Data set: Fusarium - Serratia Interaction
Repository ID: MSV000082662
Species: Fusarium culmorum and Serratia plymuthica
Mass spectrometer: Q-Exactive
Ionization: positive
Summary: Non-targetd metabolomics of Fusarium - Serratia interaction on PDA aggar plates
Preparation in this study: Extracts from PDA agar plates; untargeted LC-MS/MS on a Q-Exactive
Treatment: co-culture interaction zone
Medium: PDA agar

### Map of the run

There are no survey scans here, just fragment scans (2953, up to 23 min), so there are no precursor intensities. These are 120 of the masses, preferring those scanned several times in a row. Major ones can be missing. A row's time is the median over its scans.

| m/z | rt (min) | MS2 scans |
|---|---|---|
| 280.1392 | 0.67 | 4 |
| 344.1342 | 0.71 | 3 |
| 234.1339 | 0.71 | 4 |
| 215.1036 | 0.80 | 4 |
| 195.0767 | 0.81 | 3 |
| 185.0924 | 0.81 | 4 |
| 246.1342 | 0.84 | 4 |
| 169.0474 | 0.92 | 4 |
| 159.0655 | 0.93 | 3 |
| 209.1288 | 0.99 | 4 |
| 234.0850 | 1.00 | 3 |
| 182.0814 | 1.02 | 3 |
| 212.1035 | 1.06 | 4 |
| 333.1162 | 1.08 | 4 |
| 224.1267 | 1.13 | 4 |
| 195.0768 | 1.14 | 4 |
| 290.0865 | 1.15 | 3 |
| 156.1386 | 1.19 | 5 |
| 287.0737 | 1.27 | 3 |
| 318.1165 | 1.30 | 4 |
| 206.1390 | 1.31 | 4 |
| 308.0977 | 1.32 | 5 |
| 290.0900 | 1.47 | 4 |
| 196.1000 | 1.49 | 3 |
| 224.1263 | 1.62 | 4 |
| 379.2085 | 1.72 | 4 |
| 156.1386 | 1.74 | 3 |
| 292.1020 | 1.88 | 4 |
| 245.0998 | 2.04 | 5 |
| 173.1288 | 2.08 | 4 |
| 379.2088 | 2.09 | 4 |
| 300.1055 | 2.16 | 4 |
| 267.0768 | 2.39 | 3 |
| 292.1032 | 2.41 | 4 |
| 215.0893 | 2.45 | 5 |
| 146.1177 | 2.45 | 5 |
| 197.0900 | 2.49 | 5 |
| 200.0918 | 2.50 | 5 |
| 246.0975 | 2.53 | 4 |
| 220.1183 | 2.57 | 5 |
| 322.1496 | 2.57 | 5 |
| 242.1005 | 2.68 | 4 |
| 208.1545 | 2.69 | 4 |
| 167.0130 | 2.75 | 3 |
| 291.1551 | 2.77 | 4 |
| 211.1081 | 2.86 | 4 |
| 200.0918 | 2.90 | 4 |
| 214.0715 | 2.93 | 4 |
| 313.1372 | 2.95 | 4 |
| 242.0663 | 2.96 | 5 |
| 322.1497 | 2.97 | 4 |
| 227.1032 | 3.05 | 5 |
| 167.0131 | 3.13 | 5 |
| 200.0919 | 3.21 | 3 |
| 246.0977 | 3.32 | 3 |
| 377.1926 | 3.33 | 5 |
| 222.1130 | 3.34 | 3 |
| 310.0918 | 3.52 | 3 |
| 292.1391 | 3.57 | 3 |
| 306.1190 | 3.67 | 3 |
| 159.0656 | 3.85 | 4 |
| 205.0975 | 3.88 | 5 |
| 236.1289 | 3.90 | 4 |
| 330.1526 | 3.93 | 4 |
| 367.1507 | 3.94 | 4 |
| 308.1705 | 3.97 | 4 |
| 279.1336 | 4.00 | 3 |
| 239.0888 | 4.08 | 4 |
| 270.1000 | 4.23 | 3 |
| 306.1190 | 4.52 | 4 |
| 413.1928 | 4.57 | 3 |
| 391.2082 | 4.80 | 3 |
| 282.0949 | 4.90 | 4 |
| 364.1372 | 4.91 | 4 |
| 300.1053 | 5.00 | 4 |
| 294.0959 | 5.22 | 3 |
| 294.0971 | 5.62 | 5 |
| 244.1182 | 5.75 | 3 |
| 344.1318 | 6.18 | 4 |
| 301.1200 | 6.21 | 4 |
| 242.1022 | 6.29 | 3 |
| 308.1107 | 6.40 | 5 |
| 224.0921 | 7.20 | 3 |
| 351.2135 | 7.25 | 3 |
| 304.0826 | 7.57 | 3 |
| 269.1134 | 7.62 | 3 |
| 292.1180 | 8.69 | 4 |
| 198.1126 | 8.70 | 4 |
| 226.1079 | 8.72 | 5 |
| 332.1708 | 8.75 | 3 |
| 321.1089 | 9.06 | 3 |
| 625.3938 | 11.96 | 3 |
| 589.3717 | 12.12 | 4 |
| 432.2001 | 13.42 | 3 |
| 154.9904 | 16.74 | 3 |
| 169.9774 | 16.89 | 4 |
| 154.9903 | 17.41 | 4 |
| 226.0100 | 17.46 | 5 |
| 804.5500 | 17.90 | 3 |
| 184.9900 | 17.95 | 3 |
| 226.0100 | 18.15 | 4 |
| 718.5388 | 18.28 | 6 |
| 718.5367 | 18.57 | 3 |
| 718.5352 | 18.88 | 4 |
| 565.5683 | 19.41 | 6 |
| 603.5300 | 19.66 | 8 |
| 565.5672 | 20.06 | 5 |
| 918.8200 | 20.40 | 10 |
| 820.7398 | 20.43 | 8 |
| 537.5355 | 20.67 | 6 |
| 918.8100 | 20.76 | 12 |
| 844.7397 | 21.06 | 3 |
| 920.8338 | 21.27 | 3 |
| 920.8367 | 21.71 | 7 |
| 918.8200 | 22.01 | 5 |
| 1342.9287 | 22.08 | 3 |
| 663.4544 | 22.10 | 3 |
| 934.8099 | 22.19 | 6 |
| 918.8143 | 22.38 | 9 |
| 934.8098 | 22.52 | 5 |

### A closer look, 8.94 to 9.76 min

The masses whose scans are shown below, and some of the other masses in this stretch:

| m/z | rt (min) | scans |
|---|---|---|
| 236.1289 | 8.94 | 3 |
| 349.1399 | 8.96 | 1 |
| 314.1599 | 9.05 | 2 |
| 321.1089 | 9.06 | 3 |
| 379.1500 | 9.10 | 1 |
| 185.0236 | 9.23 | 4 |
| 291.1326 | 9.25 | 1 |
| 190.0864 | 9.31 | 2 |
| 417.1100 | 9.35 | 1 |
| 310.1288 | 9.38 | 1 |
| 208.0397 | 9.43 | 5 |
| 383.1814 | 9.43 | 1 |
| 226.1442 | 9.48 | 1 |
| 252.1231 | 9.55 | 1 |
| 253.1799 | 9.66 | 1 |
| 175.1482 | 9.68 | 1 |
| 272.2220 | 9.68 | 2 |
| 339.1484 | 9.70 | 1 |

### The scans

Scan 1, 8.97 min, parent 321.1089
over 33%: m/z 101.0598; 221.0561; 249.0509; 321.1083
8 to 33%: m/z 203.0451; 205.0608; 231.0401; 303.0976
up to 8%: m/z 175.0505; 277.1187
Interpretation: Likely formula C15H16N2O6 ([M+H]+, ion C15H17N2O6+). Estimated probability 0.99.
Fragment ions: m/z 321.1083 C15H17N2O6+ precursor | m/z 303.0976 C15H15N2O5+ | m/z 277.1187 C14H17N2O4+ | m/z 249.0509 C11H9N2O5+ | m/z 231.0401 C11H7N2O4+ | m/z 221.0561 C10H9N2O4+ | m/z 205.0608 C10H9N2O3+ | m/z 203.0451 C10H7N2O3+ | m/z 175.0505 C9H7N2O2+ | m/z 101.0598 C5H9O2+

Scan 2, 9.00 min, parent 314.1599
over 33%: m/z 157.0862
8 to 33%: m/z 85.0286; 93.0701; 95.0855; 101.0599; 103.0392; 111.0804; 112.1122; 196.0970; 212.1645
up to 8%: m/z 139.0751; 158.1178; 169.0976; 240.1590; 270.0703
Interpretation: Ion formula C15H24NO6+; adduct and structure open. Estimated probability 0.99.
Fragment ions: m/z 240.1590 C13H22NO3+ | m/z 212.1645 C12H22NO2+ | m/z 196.0970 C10H14NO3+ | m/z 158.1178 C8H16NO2+ | m/z 157.0862 C8H13O3+ | m/z 139.0751 C8H11O2+ | m/z 112.1122 C7H14N+ | m/z 111.0804 C7H11O+ | m/z 103.0392 C4H7O3+ | m/z 101.0599 C5H9O2+ | m/z 95.0855 C7H11+ | m/z 93.0701 C7H9+ | m/z 85.0286 C4H5O2+

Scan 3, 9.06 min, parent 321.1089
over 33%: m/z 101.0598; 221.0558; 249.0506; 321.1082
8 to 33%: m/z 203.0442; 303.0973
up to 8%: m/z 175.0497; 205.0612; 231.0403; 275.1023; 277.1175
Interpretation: Likely formula C15H16N2O6 ([M+H]+, ion C15H17N2O6+). Estimated probability 0.99.
Fragment ions: m/z 321.1082 C15H17N2O6+ precursor | m/z 303.0973 C15H15N2O5+ | m/z 277.1175 C14H17N2O4+ | m/z 275.1023 C14H15N2O4+ | m/z 249.0506 C11H9N2O5+ | m/z 231.0403 C11H7N2O4+ | m/z 221.0558 C10H9N2O4+ | m/z 205.0612 C10H9N2O3+ | m/z 203.0442 C10H7N2O3+ | m/z 175.0497 C9H7N2O2+ | m/z 101.0598 C5H9O2+

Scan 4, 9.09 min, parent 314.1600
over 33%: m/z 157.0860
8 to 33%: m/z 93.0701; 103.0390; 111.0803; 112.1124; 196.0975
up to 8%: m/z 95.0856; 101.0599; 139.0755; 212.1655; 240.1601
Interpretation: Ion formula C15H24NO6+; adduct and structure open. Estimated probability 0.99.
Fragment ions: m/z 240.1601 C13H22NO3+ | m/z 212.1655 C12H22NO2+ | m/z 196.0975 C10H14NO3+ | m/z 157.0860 C8H13O3+ | m/z 139.0755 C8H11O2+ | m/z 112.1124 C7H14N+ | m/z 111.0803 C7H11O+ | m/z 103.0390 C4H7O3+ | m/z 101.0599 C5H9O2+ | m/z 95.0856 C7H11+ | m/z 93.0701 C7H9+

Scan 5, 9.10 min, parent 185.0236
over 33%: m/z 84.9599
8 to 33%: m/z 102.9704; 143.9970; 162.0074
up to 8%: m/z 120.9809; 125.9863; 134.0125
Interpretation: Probably not a sample metabolite as such: calcium adduct ion, CaC5H9N2O3+. Estimated probability 0.93.

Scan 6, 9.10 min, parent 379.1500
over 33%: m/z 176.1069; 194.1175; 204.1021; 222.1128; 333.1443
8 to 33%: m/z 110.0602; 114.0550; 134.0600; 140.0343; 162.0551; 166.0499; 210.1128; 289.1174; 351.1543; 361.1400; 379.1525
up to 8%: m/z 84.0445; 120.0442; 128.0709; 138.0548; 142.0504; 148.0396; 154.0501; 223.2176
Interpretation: Ion formula C18H23N2O7+; adduct and structure open. Estimated probability 0.99.
Fragment ions: m/z 379.1525 C18H23N2O7+ precursor | m/z 361.1400 C18H21N2O6+ | m/z 351.1543 C17H23N2O6+ | m/z 333.1443 C17H21N2O5+ | m/z 289.1174 C15H17N2O4+ | m/z 222.1128 C12H16NO3+ | m/z 210.1128 C11H16NO3+ | m/z 204.1021 C12H14NO2+ | m/z 194.1175 C11H16NO2+ | m/z 176.1069 C11H14NO+ | m/z 166.0499 C8H8NO3+ | m/z 162.0551 C9H8NO2+ | m/z 154.0501 C7H8NO3+ | m/z 148.0396 C8H6NO2+ | m/z 142.0504 C6H8NO3+ | m/z 140.0343 C6H6NO3+ | m/z 138.0548 C7H8NO2+ | m/z 134.0600 C8H8NO+ | m/z 128.0709 C6H10NO2+ | m/z 120.0442 C7H6NO+ | m/z 114.0550 C5H8NO2+ | m/z 110.0602 C6H8NO+ | m/z 84.0445 C4H6NO+

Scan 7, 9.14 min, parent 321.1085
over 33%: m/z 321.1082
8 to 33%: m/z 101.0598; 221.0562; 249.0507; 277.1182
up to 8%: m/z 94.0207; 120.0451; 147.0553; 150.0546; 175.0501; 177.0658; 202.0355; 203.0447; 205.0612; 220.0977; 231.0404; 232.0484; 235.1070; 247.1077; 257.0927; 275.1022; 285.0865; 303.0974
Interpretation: Likely formula C15H16N2O6 ([M+H]+, ion C15H17N2O6+). Estimated probability 0.96.
Fragment ions: m/z 321.1082 C15H17N2O6+ precursor | m/z 303.0974 C15H15N2O5+ | m/z 285.0865 C15H13N2O4+ | m/z 277.1182 C14H17N2O4+ | m/z 275.1022 C14H15N2O4+ | m/z 257.0927 C14H13N2O3+ | m/z 249.0507 C11H9N2O5+ | m/z 247.1077 C13H15N2O3+ | m/z 235.1070 C12H15N2O3+ | m/z 231.0404 C11H7N2O4+ | m/z 221.0562 C10H9N2O4+ | m/z 220.0977 C12H14NO3+ | m/z 205.0612 C10H9N2O3+ | m/z 203.0447 C10H7N2O3+ | m/z 202.0355 C7H8NO6+ | m/z 177.0658 C9H9N2O2+ | m/z 175.0501 C9H7N2O2+ | m/z 150.0546 C8H8NO2+ | m/z 147.0553 C8H7N2O+ | m/z 120.0451 C7H6NO+ | m/z 101.0598 C5H9O2+

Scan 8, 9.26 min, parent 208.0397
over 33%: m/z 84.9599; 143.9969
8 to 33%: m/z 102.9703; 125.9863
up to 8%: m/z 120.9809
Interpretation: Probably not a sample metabolite as such: calcium adduct ion, CaC7H10N3O2+. Estimated probability 0.80.

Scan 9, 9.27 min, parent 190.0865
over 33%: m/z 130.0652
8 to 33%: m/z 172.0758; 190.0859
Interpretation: Likely formula C11H11NO2 ([M+H]+, ion C11H12NO2+). Estimated probability 0.99.
Fragment ions: m/z 190.0859 C11H12NO2+ precursor | m/z 172.0758 C11H10NO+ | m/z 130.0652 C9H8N+

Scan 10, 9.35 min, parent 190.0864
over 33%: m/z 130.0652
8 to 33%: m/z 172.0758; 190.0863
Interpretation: Likely formula C11H11NO2 ([M+H]+, ion C11H12NO2+). Estimated probability 0.99.
Fragment ions: m/z 190.0863 C11H12NO2+ precursor | m/z 172.0758 C11H10NO+ | m/z 130.0652 C9H8N+

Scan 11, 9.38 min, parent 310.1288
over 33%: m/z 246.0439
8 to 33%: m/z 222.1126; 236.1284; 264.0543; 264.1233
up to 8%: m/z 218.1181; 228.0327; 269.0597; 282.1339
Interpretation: Tentative composition C15H20NO6+. Much of the strong signal is not assigned to this ion.

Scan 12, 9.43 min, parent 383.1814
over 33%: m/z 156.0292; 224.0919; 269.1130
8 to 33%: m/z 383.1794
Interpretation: Tentative formulas, best first: C18H27N2O7+, score 0.65. The first would be C18H26N2O7 as [M+H]+. If C18H27N2O7+: fragment formulas: 269.1130 C12H17N2O5+, 224.0919 C11H14NO4+, 156.0292 C6H6NO4+. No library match.

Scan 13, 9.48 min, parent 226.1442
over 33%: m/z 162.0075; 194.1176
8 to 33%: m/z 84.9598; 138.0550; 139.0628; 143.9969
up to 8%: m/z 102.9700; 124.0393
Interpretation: Likely formula C12H19NO3 ([M+H]+, ion C12H20NO3+). Estimated probability 0.99.
Fragment ions: m/z 194.1176 C11H16NO2+ | m/z 139.0628 C7H9NO2+• | m/z 138.0550 C7H8NO2+ | m/z 124.0393 C6H6NO2+

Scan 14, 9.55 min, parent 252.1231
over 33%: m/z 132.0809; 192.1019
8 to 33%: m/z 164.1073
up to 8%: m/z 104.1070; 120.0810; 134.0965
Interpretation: Likely formula C13H17NO4 ([M+H]+, ion C13H18NO4+). Estimated probability 0.98. Class: Carboxylic acids and derivatives.
Fragment ions: m/z 192.1019 C11H14NO2+ | m/z 164.1073 C10H14NO+ | m/z 134.0965 C9H12N+ | m/z 132.0809 C9H10N+ | m/z 120.0810 C8H10N+ | m/z 104.1070 C5H14NO+

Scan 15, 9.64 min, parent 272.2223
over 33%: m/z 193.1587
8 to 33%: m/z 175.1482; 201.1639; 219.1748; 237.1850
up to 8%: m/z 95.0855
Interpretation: Likely formula C15H26O3 ([M+NH4]+, ion C15H30NO3+). Estimated probability 0.98.
Fragment ions: m/z 237.1850 C15H25O2+ | m/z 219.1748 C15H23O+ | m/z 201.1639 C15H21+ | m/z 193.1587 C13H21O+ | m/z 175.1482 C13H19+ | m/z 95.0855 C7H11+

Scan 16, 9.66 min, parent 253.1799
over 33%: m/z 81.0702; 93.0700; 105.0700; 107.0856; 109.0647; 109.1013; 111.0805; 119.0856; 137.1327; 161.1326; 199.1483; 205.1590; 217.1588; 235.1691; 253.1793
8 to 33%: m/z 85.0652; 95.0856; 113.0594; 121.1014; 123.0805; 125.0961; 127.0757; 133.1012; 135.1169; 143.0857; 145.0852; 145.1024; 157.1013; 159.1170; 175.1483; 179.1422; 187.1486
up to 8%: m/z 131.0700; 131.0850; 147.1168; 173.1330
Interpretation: Ion formula C15H25O3+; adduct and structure open. Estimated probability 1.00.
Fragment ions: m/z 253.1793 C15H25O3+ precursor | m/z 235.1691 C15H23O2+ | m/z 217.1588 C15H21O+ | m/z 205.1590 C14H21O+ | m/z 199.1483 C15H19+ | m/z 187.1486 C14H19+ | m/z 175.1483 C13H19+ | m/z 173.1330 C13H17+ | m/z 161.1326 C12H17+ | m/z 159.1170 C12H15+ | m/z 157.1013 C12H13+ | m/z 147.1168 C11H15+ | m/z 145.0852 C7H13O3+ | m/z 137.1327 C10H17+ | m/z 135.1169 C10H15+ | m/z 133.1012 C10H13+ | m/z 131.0850 C10H11+ | m/z 131.0700 C6H11O3+ | m/z 127.0757 C7H11O2+ | m/z 125.0961 C8H13O+ | m/z 123.0805 C8H11O+ | m/z 121.1014 C9H13+ | m/z 119.0856 C9H11+ | m/z 113.0594 C6H9O2+ | m/z 111.0805 C7H11O+ | m/z 109.1013 C8H13+ | m/z 109.0647 C7H9O+ | m/z 107.0856 C8H11+ | m/z 105.0700 C8H9+ | m/z 95.0856 C7H11+ | m/z 93.0700 C7H9+ | m/z 85.0652 C5H9O+ | m/z 81.0702 C6H9+

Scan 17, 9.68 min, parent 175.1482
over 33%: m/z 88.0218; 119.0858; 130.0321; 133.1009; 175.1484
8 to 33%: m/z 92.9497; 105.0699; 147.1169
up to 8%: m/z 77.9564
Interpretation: Ion formula C13H19+; adduct and structure open. Another ion of the same compound would help confirm this. Estimated probability 0.98.
Fragment ions: m/z 175.1484 C13H19+ precursor | m/z 147.1169 C11H15+ | m/z 133.1009 C10H13+ | m/z 119.0858 C9H11+ | m/z 105.0699 C8H9+

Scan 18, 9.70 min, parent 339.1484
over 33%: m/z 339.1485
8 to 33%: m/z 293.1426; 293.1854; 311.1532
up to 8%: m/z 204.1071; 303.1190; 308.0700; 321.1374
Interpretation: Neutral losses: H2O to 321.1374, CO to 311.1532, CH2O2 to 293.1426. No formula scored well. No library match.

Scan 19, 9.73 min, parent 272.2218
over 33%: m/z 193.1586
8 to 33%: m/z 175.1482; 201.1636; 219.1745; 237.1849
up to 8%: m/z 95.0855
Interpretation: Ion formula C15H30NO3+; adduct and structure open. Estimated probability 1.00.
Fragment ions: m/z 237.1849 C15H25O2+ | m/z 219.1745 C15H23O+ | m/z 201.1636 C15H21+ | m/z 193.1586 C13H21O+ | m/z 175.1482 C13H19+ | m/z 95.0855 C7H11+

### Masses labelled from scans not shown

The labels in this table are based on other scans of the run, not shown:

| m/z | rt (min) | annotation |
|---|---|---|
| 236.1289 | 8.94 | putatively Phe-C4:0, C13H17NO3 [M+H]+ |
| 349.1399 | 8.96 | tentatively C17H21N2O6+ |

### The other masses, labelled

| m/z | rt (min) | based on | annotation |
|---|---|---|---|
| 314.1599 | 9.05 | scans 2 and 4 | C15H24NO6+ |
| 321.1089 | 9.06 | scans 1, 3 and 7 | probably C15H16N2O6 [M+H]+ |
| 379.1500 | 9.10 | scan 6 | C18H23N2O7+ |
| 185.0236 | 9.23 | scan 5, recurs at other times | probably a calcium adduct ion (perhaps background, or a peak's tail) |
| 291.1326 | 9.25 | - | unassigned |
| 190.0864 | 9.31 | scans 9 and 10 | probably C11H11NO2 [M+H]+ |
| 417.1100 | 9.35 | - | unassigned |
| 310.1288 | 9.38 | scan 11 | tentatively C15H20NO6+ (the spectrum may be mixed) |
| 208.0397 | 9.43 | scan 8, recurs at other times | probably a calcium adduct ion (perhaps background, or a peak's tail) |
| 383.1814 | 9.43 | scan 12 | unassigned |
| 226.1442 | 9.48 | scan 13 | probably C12H19NO3 [M+H]+ |
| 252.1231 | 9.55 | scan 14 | probably C13H17NO4 [M+H]+ |
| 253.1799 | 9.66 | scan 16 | C15H25O3+ |
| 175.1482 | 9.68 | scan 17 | probably C13H19+ |
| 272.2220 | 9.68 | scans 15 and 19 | probably C15H26O3 [M+NH4]+ |
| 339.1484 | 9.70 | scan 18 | unassigned |